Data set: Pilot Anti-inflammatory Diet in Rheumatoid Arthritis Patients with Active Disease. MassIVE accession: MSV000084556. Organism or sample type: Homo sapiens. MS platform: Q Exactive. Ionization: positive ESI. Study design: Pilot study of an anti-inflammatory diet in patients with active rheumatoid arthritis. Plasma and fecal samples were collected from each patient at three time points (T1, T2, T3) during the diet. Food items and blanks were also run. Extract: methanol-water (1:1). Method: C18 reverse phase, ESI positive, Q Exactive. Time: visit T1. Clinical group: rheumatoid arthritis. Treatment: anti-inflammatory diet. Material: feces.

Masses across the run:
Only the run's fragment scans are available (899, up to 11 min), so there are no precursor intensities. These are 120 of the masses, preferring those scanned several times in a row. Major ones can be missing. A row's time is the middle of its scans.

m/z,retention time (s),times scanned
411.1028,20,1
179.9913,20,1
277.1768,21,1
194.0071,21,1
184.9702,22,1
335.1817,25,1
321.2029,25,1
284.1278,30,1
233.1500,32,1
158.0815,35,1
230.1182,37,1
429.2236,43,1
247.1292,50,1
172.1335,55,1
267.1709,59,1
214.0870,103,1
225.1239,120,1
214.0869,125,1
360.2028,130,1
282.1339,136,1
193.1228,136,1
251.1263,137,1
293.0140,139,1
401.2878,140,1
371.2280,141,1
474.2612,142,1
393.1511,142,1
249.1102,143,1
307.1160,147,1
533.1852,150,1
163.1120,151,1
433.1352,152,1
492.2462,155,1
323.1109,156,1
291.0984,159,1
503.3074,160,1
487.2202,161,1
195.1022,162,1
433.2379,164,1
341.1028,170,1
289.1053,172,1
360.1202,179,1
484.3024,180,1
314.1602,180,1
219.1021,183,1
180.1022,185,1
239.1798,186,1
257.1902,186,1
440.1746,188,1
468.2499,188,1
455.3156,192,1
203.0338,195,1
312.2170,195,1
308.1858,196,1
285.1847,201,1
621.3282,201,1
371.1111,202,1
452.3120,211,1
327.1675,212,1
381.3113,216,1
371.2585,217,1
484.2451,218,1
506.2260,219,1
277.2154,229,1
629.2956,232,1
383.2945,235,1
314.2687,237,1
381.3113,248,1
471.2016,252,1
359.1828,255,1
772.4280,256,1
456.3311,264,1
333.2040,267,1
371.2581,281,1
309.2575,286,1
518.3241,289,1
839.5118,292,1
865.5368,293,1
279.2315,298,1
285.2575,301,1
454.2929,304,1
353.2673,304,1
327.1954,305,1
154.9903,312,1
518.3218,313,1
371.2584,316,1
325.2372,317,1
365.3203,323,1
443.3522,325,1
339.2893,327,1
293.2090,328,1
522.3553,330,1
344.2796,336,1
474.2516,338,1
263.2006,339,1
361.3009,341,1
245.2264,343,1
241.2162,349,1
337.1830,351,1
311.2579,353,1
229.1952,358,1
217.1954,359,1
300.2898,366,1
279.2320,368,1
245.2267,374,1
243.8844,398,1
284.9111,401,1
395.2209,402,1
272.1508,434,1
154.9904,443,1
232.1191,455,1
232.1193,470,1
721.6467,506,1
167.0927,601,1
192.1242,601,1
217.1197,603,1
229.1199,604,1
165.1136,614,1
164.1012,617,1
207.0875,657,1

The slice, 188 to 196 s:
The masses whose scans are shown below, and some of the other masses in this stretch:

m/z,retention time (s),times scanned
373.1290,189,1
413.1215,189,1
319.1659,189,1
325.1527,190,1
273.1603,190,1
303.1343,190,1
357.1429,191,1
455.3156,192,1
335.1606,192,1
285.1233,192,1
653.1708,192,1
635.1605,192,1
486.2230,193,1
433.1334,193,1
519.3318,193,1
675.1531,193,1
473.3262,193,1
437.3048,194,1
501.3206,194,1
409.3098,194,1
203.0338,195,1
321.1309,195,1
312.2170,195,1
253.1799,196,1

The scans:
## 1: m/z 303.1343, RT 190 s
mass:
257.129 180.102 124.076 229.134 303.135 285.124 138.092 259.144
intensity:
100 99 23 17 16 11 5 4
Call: Peaks explained: 285.124 C16H17N2O3+, 257.129 C15H17N2O2+, 229.134 C14H17N2O+, 180.102 C10H14NO2+, 138.092 C8H12NO+, 124.076 C7H10NO+. The ion is C16H19N2O4+.

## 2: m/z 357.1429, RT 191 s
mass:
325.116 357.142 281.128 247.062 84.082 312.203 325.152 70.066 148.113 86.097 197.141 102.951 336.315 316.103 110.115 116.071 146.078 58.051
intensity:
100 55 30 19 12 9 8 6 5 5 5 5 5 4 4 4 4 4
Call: Fragments: 325.116 C16H18N2NaO4+, 281.128 C15H18N2NaO2+, 247.062 C13H11O5+. Best ion formula, uncertain: C17H22N2NaO5+.

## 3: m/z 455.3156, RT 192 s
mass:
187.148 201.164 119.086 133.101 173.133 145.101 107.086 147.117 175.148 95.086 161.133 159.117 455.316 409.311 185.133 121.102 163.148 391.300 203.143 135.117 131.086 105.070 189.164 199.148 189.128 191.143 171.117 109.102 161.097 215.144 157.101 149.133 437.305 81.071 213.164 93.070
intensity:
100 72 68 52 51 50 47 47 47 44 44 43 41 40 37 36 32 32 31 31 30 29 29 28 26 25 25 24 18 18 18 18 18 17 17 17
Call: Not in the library, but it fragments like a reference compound (C=C(C)C1CCC2(C(=O)O)CCC3(C)C(CCC4C5(C)CCC(=O)C(C)(C)C5C(O)CC43C)C12) offset by -16.0313 = -CH4. (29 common, 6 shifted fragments) So [M+H]+ of C29H42O4. Treat the relationship as a lead only.

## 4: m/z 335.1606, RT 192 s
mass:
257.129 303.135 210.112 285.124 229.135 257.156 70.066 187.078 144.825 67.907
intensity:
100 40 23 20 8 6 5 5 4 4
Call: Fragments: 303.135 C16H19N2O4+, 285.124 C16H17N2O3+, 257.129 C15H17N2O2+. Likely formula C17H22N2O5 ([M+H]+, ion C17H23N2O5+).

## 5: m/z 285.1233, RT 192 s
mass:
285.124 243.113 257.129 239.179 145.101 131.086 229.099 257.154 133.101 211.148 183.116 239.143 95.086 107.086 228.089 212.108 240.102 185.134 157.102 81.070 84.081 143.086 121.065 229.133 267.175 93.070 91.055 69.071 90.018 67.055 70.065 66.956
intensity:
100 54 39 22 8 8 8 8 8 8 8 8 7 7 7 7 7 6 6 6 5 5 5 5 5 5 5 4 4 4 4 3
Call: Precursor loses CO to 257.129, C2H2O to 243.113, CH3NO to 240.102. Fragment formulas: 257.129 C15H17N2O2+, 243.113 C14H15N2O2+, 145.101 C11H13+. Best ion formula, uncertain: C16H17N2O3+.

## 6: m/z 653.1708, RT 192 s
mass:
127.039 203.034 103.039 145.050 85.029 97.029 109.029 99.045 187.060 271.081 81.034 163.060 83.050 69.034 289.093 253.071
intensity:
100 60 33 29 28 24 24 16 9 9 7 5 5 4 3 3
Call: Assigned product ions: 203.034 C11H7O4+, 145.050 C6H9O4+, 127.039 C6H7O3+, 103.039 C4H7O3+. The ion is C29H33O17+. Likely class: Saccharolipids.

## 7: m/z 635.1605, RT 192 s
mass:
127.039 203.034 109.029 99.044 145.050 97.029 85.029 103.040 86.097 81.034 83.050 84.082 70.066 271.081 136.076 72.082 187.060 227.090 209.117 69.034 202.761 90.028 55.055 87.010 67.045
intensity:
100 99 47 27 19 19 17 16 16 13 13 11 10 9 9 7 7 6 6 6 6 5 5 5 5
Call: Fragments with one fitting formula: 145.050 C6H9O4+, 127.039 C6H7O3+, 109.029 C6H5O2+, 99.044 C5H7O2+, 97.029 C5H5O2+. Formula: undetermined. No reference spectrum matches.

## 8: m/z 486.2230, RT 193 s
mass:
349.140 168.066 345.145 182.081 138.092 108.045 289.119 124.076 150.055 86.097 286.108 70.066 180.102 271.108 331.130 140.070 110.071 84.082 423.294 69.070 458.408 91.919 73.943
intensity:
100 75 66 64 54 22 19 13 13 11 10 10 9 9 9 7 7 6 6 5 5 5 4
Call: Fragments with one fitting formula: 138.092 C8H12NO+, 124.076 C7H10NO+, 108.045 C6H6NO+, 86.097 C5H12N+, 70.066 C4H8N+. Tentative formulas, best first: C25H32N3O7+, score 0.18. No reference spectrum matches.

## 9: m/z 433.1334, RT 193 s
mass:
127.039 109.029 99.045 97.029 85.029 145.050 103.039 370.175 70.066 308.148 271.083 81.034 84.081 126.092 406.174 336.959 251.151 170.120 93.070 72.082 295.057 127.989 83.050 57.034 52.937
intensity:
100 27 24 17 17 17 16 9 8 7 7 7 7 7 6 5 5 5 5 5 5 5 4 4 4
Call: Assigned ions: 127.039 C6H7O3+, 109.029 C6H5O2+, 99.045 C5H7O2+. [M+H]+ of C18H24O12. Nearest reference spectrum Licoagroside B, Cc1occc(=O)c1OC1OC(COC(=O)CC(C)(O)CC(=O)O)C(O)C(O)C1O; the fit is partial, so an isomer is as likely.

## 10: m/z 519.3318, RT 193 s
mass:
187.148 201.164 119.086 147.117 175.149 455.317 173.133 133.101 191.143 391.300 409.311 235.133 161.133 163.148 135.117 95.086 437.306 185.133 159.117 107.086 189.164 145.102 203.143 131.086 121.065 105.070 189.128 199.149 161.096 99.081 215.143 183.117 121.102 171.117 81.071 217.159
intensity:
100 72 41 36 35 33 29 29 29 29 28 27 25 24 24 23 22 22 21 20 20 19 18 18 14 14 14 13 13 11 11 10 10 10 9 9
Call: Precursor loses CH2O2 + H2O to 455.317. Peaks explained: 201.164 C15H21+, 187.148 C14H19+, 119.086 C9H11+. Likely CC1(C)CCC2(C(=O)O)CCC3(C)C(=CCC4C5(C)CC(O)C(O)C(C)(C(=O)O)C5CCC43C)C2C1O or a close isomer (C30H46O7, [M+H]+).

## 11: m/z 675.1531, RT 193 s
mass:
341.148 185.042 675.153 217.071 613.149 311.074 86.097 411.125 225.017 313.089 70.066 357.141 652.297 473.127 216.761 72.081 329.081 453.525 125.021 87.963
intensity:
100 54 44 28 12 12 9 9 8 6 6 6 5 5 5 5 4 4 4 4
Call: The ion is C29H32NaO17+. Another ion of the same compound would help confirm this.

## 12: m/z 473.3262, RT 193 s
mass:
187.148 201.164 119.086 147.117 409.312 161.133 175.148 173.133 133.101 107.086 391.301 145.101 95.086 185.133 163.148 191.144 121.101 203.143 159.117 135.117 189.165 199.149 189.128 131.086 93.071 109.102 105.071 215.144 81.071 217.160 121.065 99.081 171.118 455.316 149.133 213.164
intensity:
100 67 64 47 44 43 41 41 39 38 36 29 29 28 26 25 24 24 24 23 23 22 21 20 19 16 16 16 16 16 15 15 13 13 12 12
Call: Precursor loses H2O to 455.316, CH2O2 + H2O to 409.312. Fragments with one fitting formula: 173.133 C13H17+, 161.133 C12H17+, 147.117 C11H15+, 133.101 C10H13+, 119.086 C9H11+. Formula: undetermined. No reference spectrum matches.

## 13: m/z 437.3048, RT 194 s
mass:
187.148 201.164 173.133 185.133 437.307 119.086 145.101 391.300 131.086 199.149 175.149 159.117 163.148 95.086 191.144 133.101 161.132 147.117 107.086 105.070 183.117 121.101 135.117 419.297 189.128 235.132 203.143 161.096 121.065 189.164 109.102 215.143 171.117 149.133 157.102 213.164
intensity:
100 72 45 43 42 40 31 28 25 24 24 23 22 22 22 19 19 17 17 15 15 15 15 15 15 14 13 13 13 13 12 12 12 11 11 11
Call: Comes out with scan 3, and together they fit one molecule, C29H42O4, as [M+H]+ there and [M+H-H2O]+ here. That would make the ion C29H41O3+.

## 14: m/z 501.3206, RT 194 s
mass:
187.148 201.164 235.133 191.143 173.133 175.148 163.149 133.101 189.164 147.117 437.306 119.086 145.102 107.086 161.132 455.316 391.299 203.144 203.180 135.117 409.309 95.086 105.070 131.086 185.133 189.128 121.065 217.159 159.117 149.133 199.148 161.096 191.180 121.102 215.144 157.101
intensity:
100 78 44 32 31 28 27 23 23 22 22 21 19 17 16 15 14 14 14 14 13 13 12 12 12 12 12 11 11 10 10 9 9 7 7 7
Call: Appears at about the same time as scan 10, and the two masses fit one molecule, C30H46O7, as [M+H]+ there and [M+H-H2O]+ here. That would make the ion C30H45O6+.

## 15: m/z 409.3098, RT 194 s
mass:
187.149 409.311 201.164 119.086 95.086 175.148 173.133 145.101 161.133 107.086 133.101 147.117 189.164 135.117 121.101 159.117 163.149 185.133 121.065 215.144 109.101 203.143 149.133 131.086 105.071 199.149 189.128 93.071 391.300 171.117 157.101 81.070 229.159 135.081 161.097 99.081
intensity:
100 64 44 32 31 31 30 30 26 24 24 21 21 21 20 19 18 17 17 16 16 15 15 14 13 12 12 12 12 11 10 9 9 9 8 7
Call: Fragments: 201.164 C15H21+, 187.149 C14H19+, 119.086 C9H11+, 95.086 C7H11+. The ion is C28H41O2+.

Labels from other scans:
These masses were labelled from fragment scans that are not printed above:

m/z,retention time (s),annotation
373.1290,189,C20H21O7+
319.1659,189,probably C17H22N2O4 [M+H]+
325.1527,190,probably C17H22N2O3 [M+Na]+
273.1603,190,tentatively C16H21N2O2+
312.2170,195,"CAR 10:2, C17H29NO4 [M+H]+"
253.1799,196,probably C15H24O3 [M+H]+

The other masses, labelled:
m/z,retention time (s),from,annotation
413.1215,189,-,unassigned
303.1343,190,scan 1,C16H19N2O4+
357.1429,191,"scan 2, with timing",probably [M+Na]+ of the molecule that gives 335.1606 (C17H22N2O5)
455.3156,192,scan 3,probably C29H42O4 [M+H]+
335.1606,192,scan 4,probably C17H22N2O5 [M+H]+
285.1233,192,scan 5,tentatively C16H17N2O3+
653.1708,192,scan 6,C29H33O17+
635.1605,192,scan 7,unassigned
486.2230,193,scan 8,unassigned
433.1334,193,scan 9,"tentatively Licoagroside B or an isomer, C18H24O12 [M+H]+"
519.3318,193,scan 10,"likely CC1(C)CCC2(C(=O)O)CCC3(C)C(=CCC4C5(C)CC(O)C(O)C(C)(C(=O)O)C5CCC43C)C2C1O or an isomer, C30H46O7 [M+H]+"
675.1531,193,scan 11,probably C29H32NaO17+
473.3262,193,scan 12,unassigned
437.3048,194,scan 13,C29H41O3+
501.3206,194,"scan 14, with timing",probably [M+H-H2O]+ of the molecule that gives 519.3318 (C30H46O7)
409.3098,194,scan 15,C28H41O2+
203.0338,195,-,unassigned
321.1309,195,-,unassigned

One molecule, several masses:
- At 192 s, 2 masses probably come from one molecule, C17H22N2O5: 335.1606 [M+H]+ and 357.1429 [M+Na]+.
- At 193 s, 2 masses probably come from one molecule, likely CC1(C)CCC2(C(=O)O)CCC3(C)C(=CCC4C5(C)CC(O)C(O)C(C)(C(=O)O)C5CCC43C)C2C1O or an isomer (C30H46O7): 519.3318 [M+H]+ and 501.3206 [M+H-H2O]+.